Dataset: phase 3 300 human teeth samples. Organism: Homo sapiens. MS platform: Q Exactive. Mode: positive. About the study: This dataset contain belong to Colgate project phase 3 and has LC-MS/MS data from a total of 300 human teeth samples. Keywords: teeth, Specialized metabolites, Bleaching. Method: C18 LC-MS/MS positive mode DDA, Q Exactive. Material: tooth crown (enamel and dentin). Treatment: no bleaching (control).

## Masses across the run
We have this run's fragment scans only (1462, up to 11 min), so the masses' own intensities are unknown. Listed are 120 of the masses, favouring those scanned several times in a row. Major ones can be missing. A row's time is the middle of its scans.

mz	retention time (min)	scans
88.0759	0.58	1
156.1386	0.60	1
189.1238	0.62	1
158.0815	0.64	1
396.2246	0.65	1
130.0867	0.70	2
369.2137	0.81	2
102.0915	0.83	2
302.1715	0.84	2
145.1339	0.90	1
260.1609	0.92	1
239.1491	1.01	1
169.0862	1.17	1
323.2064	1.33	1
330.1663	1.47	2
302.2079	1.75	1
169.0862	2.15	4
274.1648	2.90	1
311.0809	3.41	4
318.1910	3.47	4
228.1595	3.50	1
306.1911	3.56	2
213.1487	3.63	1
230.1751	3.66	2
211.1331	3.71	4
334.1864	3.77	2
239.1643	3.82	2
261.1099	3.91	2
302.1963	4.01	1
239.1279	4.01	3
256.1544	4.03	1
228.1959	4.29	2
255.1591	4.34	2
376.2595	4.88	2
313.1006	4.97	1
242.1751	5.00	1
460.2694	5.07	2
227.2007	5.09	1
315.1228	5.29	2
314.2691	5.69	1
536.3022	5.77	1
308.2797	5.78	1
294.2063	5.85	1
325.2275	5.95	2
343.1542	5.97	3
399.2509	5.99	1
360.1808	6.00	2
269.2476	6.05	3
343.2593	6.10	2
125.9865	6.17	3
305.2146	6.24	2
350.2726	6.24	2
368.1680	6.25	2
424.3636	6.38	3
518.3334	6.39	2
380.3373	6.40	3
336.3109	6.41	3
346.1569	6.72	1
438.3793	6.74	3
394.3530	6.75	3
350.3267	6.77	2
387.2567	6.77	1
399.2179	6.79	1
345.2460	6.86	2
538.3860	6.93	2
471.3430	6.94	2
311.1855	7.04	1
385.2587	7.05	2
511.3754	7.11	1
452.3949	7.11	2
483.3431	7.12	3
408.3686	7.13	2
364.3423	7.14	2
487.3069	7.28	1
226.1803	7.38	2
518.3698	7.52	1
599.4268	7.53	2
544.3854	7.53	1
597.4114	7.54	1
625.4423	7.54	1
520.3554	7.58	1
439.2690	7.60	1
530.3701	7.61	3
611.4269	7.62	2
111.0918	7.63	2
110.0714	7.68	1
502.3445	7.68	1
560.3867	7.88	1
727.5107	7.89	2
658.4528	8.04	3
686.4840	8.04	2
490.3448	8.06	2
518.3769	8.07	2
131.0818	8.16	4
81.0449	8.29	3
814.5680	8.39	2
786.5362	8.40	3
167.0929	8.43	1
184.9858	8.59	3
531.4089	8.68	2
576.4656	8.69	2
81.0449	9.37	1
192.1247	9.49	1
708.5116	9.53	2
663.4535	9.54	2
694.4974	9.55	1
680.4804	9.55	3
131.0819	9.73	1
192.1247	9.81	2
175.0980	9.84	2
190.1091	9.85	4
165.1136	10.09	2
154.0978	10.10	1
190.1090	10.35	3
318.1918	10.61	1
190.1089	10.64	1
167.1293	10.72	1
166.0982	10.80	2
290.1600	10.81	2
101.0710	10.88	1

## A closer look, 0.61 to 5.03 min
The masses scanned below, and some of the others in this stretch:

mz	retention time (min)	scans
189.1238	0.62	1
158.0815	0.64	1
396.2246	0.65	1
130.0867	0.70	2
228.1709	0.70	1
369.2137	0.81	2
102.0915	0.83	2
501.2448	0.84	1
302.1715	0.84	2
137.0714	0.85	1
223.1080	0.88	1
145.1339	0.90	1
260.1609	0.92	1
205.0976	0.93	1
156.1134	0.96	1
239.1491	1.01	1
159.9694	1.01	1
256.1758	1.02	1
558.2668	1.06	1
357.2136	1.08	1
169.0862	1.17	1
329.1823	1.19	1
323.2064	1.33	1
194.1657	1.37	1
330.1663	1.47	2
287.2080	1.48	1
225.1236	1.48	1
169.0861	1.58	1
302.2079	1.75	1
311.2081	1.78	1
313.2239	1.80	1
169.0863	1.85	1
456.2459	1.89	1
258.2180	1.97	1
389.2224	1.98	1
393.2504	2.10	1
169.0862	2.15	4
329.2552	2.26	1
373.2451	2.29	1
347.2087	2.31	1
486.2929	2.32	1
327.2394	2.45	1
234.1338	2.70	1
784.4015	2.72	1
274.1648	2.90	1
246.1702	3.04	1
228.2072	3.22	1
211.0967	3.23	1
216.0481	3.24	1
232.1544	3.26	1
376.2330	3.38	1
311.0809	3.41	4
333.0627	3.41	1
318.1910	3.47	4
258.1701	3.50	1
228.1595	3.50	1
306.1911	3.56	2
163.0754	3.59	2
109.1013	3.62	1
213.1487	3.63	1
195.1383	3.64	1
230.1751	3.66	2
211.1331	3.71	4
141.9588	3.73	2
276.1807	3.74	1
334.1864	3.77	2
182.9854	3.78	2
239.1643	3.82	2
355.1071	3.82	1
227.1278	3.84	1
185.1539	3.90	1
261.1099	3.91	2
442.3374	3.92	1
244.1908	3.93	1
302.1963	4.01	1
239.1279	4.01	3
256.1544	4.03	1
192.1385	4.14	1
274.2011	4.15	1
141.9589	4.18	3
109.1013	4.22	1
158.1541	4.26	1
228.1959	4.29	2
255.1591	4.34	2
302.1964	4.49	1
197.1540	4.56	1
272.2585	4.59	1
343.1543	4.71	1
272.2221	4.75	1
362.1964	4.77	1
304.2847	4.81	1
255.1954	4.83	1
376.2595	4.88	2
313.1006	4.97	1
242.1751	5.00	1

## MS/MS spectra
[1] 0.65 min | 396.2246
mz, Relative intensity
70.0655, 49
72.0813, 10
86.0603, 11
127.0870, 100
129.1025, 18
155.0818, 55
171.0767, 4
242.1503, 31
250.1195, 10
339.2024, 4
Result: Ion C18H30N5O5+, likely [M+H]+ of C18H29N5O5; structure open. Confidence 0.95.
Ranked candidates for C18H29N5O5 [M+H]+: NCC(=O)N1CCCC1C(=O)N1CC(O)CC1C(=O)NCC(=O)N1CCCC1 (in silico) (15%) | something else (85%)

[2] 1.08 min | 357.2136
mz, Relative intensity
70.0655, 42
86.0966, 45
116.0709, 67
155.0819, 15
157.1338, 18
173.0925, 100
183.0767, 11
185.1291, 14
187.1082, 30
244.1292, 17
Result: Assigned product ions: 173.0925 C7H13N2O3+, 116.0709 C5H10NO2+, 86.0966 C5H12N+. Ion C16H29N4O5+, likely [M+H]+ of C16H28N4O5; structure open. Confidence 0.98. Class: Polypeptides.
Ranked candidates for C16H28N4O5 [M+H]+: CC(C)CC(NC(=O)C(C)N)C(=O)NCC(=O)N1CCCC1C(=O)O (in silico) (10%) | something else (90%)

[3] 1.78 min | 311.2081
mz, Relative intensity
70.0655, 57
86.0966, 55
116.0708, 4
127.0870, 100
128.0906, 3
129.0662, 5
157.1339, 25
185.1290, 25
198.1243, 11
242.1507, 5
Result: Assigned product ions: 127.0870 C6H11N2O+, 86.0966 C5H12N+, 70.0655 C4H8N+. Tentative composition C15H27N4O3+. Confidence 0.51.

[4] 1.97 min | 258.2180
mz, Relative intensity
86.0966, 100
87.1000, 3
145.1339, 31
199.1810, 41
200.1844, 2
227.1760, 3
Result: Assigned product ions: 199.1810 C11H23N2O+, 145.1339 C7H17N2O+, 86.0966 C5H12N+. Ion C13H28N3O2+, likely [M+H]+ of C13H27N3O2; structure open. Confidence 0.99.
Ranked candidates for C13H27N3O2 [M+H]+: CNC(=O)C(CC(C)C)NC(=O)C(N)CC(C)C (10%) | CNC(=O)C(NC(=O)C(N)CC(C)C)C(C)(C)C (4%) | something else (86%)

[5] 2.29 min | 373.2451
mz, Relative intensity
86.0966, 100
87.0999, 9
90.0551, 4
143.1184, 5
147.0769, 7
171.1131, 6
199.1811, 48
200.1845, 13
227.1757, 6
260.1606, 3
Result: Assigned product ions: 199.1811 C11H23N2O+, 147.0769 C5H11N2O3+, 86.0966 C5H12N+. Ion C17H33N4O5+, likely [M+H]+ of C17H32N4O5; structure open. Confidence 0.99. Class: Polypeptides.

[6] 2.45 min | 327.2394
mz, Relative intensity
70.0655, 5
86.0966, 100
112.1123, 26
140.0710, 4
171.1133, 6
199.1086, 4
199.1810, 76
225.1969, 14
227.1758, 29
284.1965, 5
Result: Assigned ions: 227.1758 C12H23N2O2+, 199.1810 C11H23N2O+, 86.0966 C5H12N+. Tentative composition C16H31N4O3+. Confidence 0.76.

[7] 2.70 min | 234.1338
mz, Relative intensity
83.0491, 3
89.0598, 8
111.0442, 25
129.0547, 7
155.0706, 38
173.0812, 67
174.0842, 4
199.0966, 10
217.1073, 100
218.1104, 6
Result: Assigned ions: 217.1073 C10H17O5+, 173.0812 C8H13O4+, 155.0706 C8H11O3+. Composition C10H20NO5+; not identified further. Confidence 1.00.

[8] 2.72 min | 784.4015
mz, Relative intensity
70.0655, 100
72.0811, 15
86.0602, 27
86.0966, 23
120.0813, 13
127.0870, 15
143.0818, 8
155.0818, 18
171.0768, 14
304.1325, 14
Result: By mass alone: 155.0818 C7H11N2O2+, 127.0870 C6H11N2O+, 86.0966 C5H12N+, 86.0602 C4H8NO+, 70.0655 C4H8N+. Possible markers: 86.0966 (leucine or isoleucine immonium), 70.0655 (proline immonium). No formula scored well. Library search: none.

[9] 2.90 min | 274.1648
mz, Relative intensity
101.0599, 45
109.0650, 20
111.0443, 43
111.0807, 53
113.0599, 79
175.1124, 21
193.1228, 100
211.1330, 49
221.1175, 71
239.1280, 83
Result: Composition C13H24NO5+; not identified further. Confidence 1.00.

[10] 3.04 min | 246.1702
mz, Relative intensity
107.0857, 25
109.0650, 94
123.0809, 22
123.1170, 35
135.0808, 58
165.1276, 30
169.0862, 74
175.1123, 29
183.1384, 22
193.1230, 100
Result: Composition C12H24NO4+; not identified further. Confidence 1.00.

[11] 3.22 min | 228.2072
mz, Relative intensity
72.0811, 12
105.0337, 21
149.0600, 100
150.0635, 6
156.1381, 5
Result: Tentative composition C12H26N3O+. A better scan would help confirm this. Some main peaks are unassigned, so the spectrum may be mixed.

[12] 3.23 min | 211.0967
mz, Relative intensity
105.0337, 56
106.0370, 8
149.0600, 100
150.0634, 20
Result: Assigned ions: 149.0600 C9H9O2+, 105.0337 C7H5O+. Likely 2-(2-Hydroxyethoxy)ethyl benzoate, O=C(OCCOCCO)c1ccccc1 (C11H14O4, [M+H]+). Confidence 0.76.
Ranked candidates for C11H14O4 [M+H]+: 2-(2-Hydroxyethoxy)ethyl benzoate, O=C(OCCOCCO)c1ccccc1 (76%) | something else (24%)

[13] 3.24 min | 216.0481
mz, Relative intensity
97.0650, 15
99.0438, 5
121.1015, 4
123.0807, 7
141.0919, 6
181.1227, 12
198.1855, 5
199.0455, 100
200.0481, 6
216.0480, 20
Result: Ion C12H10NOS+, likely [M+H]+ of C12H9NOS; structure open. Confidence 0.99.
Ranked candidates for C12H9NOS [M+H]+: 10H-phenothiazine 5-oxide, O=S1c2ccccc2Nc2ccccc21 (46%) | 10-oxido-10H-phenothiazin-10-ium, [O-][NH+]1c2ccccc2Sc2ccccc21 (10%) | O=S1c2ccc(cc2)Nc2ccc1cc2 (6%) | something else (38%)

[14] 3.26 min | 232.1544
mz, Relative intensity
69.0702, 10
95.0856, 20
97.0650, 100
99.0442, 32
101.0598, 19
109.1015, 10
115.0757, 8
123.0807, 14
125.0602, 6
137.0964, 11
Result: Assigned product ions: 99.0442 C5H7O2+, 97.0650 C6H9O+. Composition C11H22NO4+; not identified further. Confidence 1.00.

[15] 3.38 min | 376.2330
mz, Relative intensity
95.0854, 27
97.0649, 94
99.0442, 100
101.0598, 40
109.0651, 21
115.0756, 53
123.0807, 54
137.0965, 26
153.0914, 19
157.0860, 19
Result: Assigned ions: 123.0807 C8H11O+, 115.0756 C6H11O2+, 101.0598 C5H9O2+, 99.0442 C5H7O2+, 97.0649 C6H9O+, 95.0854 C7H11+. Ion C18H34NO7+, likely [M+NH4]+ of C18H30O7; structure open. Confidence 0.94.

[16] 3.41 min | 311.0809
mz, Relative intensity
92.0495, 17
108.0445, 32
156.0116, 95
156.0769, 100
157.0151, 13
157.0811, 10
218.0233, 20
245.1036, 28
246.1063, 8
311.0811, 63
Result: Assigned ions: 156.0769 C6H10N3O2+, 156.0116 C6H6NO2S+, 108.0445 C6H6NO+. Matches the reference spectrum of Sulfadimethoxine. Formula C12H14N4O4S, ion [M+H]+, structure COc1cc(NS(=O)(=O)c2ccc(N)cc2)nc(OC)n1. Could also be Sulfadoxine (COc1ncnc(NS(=O)(=O)c2ccc(N)cc2)c1OC).

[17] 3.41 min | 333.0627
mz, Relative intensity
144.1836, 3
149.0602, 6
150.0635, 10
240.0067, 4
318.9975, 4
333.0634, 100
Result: Comes out with scan 16, and the two masses fit one molecule, C12H14N4O4S, as [M+H]+ there and [M+Na]+ here. That would make the ion C12H14N4NaO4S+.
Ranked candidates for C12H14N4O4S [M+Na]+: Sulfadoxine, COc1ncnc(NS(=O)(=O)c2ccc(N)cc2)c1OC (14%) | something else (86%)

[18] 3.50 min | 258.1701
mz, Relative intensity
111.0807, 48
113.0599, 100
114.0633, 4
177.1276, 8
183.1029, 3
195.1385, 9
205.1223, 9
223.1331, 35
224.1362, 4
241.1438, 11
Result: Assigned ions: 241.1438 C13H21O4+, 223.1331 C13H19O3+, 205.1223 C13H17O2+, 195.1385 C12H19O2+, 113.0599 C6H9O2+, 111.0807 C7H11O+. Composition C13H24NO4+; not identified further. Confidence 1.00.

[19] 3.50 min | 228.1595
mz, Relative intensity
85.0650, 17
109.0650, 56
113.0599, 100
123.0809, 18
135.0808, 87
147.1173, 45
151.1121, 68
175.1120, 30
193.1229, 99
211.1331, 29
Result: Peaks explained: 193.1229 C12H17O2+, 135.0808 C9H11O+, 113.0599 C6H9O2+. Composition C12H22NO3+; not identified further. Confidence 1.00.

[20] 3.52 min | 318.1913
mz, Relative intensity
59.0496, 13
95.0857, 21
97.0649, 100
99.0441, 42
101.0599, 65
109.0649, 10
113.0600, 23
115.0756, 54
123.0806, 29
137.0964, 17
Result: Fragment formulas: 115.0756 C6H11O2+, 101.0599 C5H9O2+, 97.0649 C6H9O+. Ion C15H28NO6+, likely [M+NH4]+ of C15H24O6; structure open. Confidence 0.89.
Ranked candidates for C15H24O6 [M+NH4]+: CC=COC1C(C2COC(C)(C)O2)OC2OC(C)(C)OC21 (11%) | something else (89%)

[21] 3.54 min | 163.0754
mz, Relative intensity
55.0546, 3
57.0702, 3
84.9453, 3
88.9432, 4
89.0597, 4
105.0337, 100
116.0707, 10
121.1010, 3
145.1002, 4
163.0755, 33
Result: Composition C10H11O2+; not identified further. Confidence 1.00.
Ranked candidates for C10H10O2 [M+H]+: Benzoylacetone, CC(=O)CC(=O)c1ccccc1 (48%) | Allyl benzoate, C=CCOC(=O)c1ccccc1 (10%) | something else (42%)

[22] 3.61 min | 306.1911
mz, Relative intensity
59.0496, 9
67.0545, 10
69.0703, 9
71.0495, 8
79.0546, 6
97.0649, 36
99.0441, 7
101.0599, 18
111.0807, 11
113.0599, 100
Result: Fragment formulas: 113.0599 C6H9O2+, 101.0599 C5H9O2+, 97.0649 C6H9O+. Ion C14H28NO6+, likely [M+NH4]+ of C14H24O6; structure open. Confidence 0.97.

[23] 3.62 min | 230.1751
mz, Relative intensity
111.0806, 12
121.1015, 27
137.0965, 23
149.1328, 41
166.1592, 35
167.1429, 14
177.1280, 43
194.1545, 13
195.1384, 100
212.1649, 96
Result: Peaks explained: 212.1649 C12H22NO2+, 195.1384 C12H19O2+, 177.1280 C12H17O+, 149.1328 C11H17+. Composition C12H24NO3+; not identified further. Confidence 1.00.

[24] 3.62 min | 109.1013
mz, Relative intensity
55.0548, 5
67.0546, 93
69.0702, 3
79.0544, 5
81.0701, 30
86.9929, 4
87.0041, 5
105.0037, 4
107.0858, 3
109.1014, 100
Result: Fragments: 81.0701 C6H9+, 79.0544 C6H7+, 67.0546 C5H7+. Composition C8H13+; not identified further. Confidence 1.00.

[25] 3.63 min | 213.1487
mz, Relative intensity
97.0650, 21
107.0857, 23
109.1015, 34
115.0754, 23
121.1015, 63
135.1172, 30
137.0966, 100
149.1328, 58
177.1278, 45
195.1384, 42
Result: Assigned ions: 177.1278 C12H17O+, 149.1328 C11H17+, 137.0966 C9H13O+, 121.1015 C9H13+. Ion C12H21O3+, likely [M+H]+ of C12H20O3; structure open. Confidence 0.92.

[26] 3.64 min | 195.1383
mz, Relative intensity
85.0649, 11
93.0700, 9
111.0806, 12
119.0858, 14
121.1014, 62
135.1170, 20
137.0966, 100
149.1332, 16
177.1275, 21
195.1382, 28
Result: Elutes with scan 25, and the two masses fit one molecule, C12H20O3, as [M+H]+ there and [M+H-H2O]+ here. That would make the ion C12H19O2+.

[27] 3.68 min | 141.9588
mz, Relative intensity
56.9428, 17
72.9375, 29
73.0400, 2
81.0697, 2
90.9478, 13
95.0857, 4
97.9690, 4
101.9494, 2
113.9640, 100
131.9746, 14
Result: Reads as inorganic or metal-containing ion. Confidence 0.80.

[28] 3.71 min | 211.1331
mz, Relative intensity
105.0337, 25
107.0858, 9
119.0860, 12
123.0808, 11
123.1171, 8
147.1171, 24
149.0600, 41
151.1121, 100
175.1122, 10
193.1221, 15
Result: Fragment formulas: 151.1121 C10H15O+, 149.0600 C9H9O2+. Composition C12H19O3+; not identified further. Confidence 1.00.

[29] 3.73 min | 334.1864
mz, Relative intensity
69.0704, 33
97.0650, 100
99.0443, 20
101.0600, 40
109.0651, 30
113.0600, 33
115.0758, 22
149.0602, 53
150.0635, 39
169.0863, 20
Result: Assigned product ions: 149.0602 C9H9O2+, 101.0600 C5H9O2+, 97.0650 C6H9O+. Ion C15H28NO7+, likely [M+NH4]+ of C15H24O7; structure open. Confidence 0.89.
Ranked candidates for C15H24O7 [M+NH4]+: CC1(C)OCC(C2OC(C)(C)OC2C2OC(C)(C)OC2=O)O1 (11%) | something else (89%)

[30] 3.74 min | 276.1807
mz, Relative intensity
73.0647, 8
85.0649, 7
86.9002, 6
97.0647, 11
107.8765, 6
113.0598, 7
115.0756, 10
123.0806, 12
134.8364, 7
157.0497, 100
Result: Assigned ions: 123.0806 C8H11O+, 115.0756 C6H11O2+, 97.0647 C6H9O+, 73.0647 C4H9O+. Tentative composition C13H26NO5+. Some main peaks are unassigned, so the spectrum may be mixed.

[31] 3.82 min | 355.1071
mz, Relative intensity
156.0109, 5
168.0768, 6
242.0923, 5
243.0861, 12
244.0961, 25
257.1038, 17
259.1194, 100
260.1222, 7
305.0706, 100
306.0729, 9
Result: Assigned product ions: 305.0706 C13H13N4O3S+, 259.1194 C13H15N4O2+, 257.1038 C13H13N4O2+. Ion C14H19N4O5S+, likely [M+H]+ of C14H18N4O5S; structure open. Confidence 0.96.

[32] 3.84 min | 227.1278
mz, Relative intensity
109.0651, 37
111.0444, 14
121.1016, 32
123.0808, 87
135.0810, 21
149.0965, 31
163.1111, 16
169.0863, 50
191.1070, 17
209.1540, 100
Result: Precursor loses 2 H2O to 191.1070, CH2O2 + H2O to 163.1111. Fragment formulas: 169.0863 C9H13O3+, 123.0808 C8H11O+, 109.0651 C7H9O+. Ion C12H19O4+, likely [M+H]+ of C12H18O4; structure open. Confidence 0.98.

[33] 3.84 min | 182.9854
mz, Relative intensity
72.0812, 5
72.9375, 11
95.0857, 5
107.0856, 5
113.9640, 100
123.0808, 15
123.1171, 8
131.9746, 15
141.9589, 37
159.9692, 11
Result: Reads as inorganic or metal-containing ion. Confidence 0.80.

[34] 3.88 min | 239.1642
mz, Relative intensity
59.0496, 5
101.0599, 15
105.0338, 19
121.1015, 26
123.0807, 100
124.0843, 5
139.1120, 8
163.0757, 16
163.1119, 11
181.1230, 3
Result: Assigned product ions: 163.1119 C11H15O+, 139.1120 C9H15O+, 123.0807 C8H11O+, 121.1015 C9H13+, 105.0338 C7H5O+, 101.0599 C5H9O2+. Composition C14H23O3+; not identified further. Confidence 0.97.

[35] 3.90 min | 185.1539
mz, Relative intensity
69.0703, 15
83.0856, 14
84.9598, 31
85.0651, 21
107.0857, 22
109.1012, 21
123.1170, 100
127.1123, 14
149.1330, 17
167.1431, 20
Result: Peaks explained: 123.1170 C9H15+, 107.0857 C8H11+, 85.0651 C5H9O+. Ion C11H21O2+, likely [M+H]+ of C11H20O2; structure open. Confidence 0.96.
Ranked candidates for C11H20O2 [M+H]+: undecane-2,9-dione, CCC(=O)CCCCCCC(C)=O (10%) | CCC(=O)C1(C)CC(O)CC1(C)C (4%) | something else (86%)

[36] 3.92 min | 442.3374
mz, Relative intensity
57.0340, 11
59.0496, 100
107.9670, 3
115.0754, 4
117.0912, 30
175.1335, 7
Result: Peaks explained: 175.1335 C9H19O3+, 117.0912 C6H13O2+, 59.0496 C3H7O+, 57.0340 C3H5O+. Likely PPG (7), CC(O)COC(C)COC(C)COC(C)COC(C)COC(C)COC(C)CO (C21H44O8, [M+NH4]+). Confidence 0.85. Class: Organooxygen compounds.
Ranked candidates for C21H44O8 [M+NH4]+: PPG (7), CC(O)COC(C)COC(C)COC(C)COC(C)COC(C)COC(C)CO (85%) | CC(O)COCC(C)OCC(C)OCC(C)OCC(C)OCC(C)OCC(C)O (3%) | something else (12%)

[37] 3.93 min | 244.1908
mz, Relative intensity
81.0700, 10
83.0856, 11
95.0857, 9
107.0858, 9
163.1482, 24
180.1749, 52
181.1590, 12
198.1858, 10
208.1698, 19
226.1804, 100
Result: Fragments: 226.1804 C13H24NO2+, 208.1698 C13H22NO+, 180.1749 C12H22N+, 163.1482 C12H19+. Ion C13H26NO3+, likely [M+H]+ of C13H25NO3; structure open. Confidence 0.98. Class: Fatty Acyls.
Ranked candidates for C13H25NO3 [M+H]+: 13-amino-13-oxotridecanoic acid, NC(=O)CCCCCCCCCCCC(=O)O (in silico) (21%) | something else (79%)

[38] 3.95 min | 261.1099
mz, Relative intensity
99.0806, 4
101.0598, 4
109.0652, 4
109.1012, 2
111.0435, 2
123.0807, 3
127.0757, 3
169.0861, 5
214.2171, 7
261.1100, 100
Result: Ion C13H18NaO4+, likely [M+Na]+ of C13H18O4; structure open. A better scan would help confirm this. Confidence 0.76.

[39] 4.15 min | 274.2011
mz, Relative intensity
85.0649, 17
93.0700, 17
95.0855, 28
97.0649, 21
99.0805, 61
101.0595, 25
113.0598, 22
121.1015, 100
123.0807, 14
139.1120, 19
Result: Peaks explained: 121.1015 C9H13+, 99.0805 C6H11O+, 95.0855 C7H11+. Ion C14H28NO4+, likely [M+NH4]+ of C14H24O4; structure open. Confidence 0.85.

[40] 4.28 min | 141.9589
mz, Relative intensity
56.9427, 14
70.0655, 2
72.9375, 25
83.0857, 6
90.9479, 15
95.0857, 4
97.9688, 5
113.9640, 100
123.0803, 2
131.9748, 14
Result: Reads as inorganic or metal-containing ion. Confidence 0.80.

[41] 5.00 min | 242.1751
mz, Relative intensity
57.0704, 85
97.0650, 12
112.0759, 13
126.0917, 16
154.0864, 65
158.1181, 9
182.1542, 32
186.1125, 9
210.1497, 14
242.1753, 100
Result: Peaks explained: 154.0864 C8H12NO2+, 57.0704 C4H9+. Composition C13H24NO3+; not identified further. Confidence 0.99.

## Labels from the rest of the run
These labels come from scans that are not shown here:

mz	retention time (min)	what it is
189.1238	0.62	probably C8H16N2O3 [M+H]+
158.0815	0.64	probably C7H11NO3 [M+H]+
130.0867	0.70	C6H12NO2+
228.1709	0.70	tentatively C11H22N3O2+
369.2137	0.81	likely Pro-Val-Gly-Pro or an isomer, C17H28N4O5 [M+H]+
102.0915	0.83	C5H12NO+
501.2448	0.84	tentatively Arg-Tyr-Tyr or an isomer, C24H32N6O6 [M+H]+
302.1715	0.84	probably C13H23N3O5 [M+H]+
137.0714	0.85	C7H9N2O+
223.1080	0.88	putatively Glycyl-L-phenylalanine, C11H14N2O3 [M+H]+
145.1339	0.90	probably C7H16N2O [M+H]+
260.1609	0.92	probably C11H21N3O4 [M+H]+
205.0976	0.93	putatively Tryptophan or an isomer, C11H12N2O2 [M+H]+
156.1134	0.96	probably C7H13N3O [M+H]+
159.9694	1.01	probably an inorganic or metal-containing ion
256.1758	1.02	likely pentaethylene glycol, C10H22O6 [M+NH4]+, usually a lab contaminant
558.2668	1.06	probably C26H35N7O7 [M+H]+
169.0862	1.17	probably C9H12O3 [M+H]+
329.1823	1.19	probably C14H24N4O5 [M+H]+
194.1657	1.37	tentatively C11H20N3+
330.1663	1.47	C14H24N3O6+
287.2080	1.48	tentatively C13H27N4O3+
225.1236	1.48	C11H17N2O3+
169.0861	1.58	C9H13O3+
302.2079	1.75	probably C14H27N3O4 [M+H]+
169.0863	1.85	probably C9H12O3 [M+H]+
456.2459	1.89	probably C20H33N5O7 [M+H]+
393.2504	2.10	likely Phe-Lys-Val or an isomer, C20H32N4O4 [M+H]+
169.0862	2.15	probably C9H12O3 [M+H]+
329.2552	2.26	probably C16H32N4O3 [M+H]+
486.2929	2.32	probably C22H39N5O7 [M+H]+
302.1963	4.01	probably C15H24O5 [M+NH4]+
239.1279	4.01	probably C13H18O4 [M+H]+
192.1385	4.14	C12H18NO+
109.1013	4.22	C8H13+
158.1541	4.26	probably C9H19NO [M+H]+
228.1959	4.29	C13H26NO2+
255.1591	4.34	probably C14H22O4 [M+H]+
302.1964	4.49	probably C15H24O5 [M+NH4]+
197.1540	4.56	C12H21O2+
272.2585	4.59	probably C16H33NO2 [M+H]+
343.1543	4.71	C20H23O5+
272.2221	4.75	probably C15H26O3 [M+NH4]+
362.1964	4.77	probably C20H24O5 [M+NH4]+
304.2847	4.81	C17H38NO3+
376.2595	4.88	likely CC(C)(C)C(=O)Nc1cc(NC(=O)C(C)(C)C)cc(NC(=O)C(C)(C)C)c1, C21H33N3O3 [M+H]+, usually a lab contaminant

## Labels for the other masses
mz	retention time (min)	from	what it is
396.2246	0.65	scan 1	probably C18H29N5O5 [M+H]+
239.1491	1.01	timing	probably [M+H]+ of the molecule that gives 256.1758 (likely pentaethylene glycol), usually a lab contaminant
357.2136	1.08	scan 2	probably C16H28N4O5 [M+H]+
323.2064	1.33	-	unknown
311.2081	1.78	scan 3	tentatively C15H27N4O3+
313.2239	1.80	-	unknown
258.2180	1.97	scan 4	probably C13H27N3O2 [M+H]+
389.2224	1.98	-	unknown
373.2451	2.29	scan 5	probably C17H32N4O5 [M+H]+
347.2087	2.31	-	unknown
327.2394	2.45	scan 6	tentatively C16H31N4O3+
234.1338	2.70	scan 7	C10H20NO5+
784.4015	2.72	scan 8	unknown
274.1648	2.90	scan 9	C13H24NO5+
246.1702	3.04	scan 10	C12H24NO4+
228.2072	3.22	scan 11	tentatively C12H26N3O+ (the spectrum may be mixed)
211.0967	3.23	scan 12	likely 2-(2-Hydroxyethoxy)ethyl benzoate, C11H14O4 [M+H]+, usually a lab contaminant
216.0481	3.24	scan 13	probably C12H9NOS [M+H]+
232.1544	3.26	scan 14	C11H22NO4+
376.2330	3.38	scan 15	probably C18H30O7 [M+NH4]+
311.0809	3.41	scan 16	putatively Sulfadimethoxine or an isomer, C12H14N4O4S [M+H]+, often an added standard
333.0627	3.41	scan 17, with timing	probably [M+Na]+ of the molecule that gives 311.0809 (putatively Sulfadimethoxine or an isomer), often an added standard
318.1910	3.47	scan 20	probably C15H24O6 [M+NH4]+
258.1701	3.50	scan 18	C13H24NO4+
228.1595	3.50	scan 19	C12H22NO3+
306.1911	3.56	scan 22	probably C14H24O6 [M+NH4]+
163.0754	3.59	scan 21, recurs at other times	C10H11O2+ (perhaps background, or a peak's tail)
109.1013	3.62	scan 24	C8H13+
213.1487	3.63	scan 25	probably C12H20O3 [M+H]+
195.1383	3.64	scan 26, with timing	probably [M+H-H2O]+ of the molecule that gives 213.1487 (C12H20O3)
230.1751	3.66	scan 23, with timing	probably [M+NH4]+ of the molecule that gives 213.1487 (C12H20O3)
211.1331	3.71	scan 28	C12H19O3+
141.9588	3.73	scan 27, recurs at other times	probably an inorganic or metal-containing ion (perhaps background, or a peak's tail)
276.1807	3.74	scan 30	tentatively C13H26NO5+ (the spectrum may be mixed)
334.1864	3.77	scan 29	probably C15H24O7 [M+NH4]+
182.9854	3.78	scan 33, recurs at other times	probably an inorganic or metal-containing ion (perhaps background, or a peak's tail)
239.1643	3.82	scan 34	C14H23O3+
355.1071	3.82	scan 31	probably C14H18N4O5S [M+H]+
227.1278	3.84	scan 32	probably C12H18O4 [M+H]+
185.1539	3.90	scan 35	probably C11H20O2 [M+H]+
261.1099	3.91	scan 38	probably C13H18O4 [M+Na]+
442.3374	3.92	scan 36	likely PPG (7), C21H44O8 [M+NH4]+, usually a lab contaminant
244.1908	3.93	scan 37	probably C13H25NO3 [M+H]+
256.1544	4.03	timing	probably [M+NH4]+ of the molecule that gives 239.1279 (C13H18O4)
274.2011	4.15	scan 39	probably C14H24O4 [M+NH4]+
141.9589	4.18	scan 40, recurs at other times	probably an inorganic or metal-containing ion (perhaps background, or a peak's tail)
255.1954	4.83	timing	probably [M+H]+ of the molecule that gives 272.2221 (C15H26O3)
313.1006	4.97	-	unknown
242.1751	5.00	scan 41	C13H24NO3+

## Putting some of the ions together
- At 1.02 min, 2 masses probably come from one molecule, likely pentaethylene glycol (C10H22O6), usually a lab contaminant: 256.1758 [M+NH4]+ and 239.1491 [M+H]+.
- At 3.41 min, 2 masses probably come from one molecule, putatively Sulfadimethoxine or an isomer (C12H14N4O4S), often an added standard: 311.0809 [M+H]+ and 333.0627 [M+Na]+.
- At 3.63 min, 3 masses probably come from one molecule, C12H20O3: 213.1487 [M+H]+, 230.1751 [M+NH4]+ and 195.1383 [M+H-H2O]+.
- At 4.01 min, 2 masses probably come from one molecule, C13H18O4: 239.1279 [M+H]+ and 256.1544 [M+NH4]+.
- At 4.75 min, 2 masses probably come from one molecule, C15H26O3: 272.2221 [M+NH4]+ and 255.1954 [M+H]+.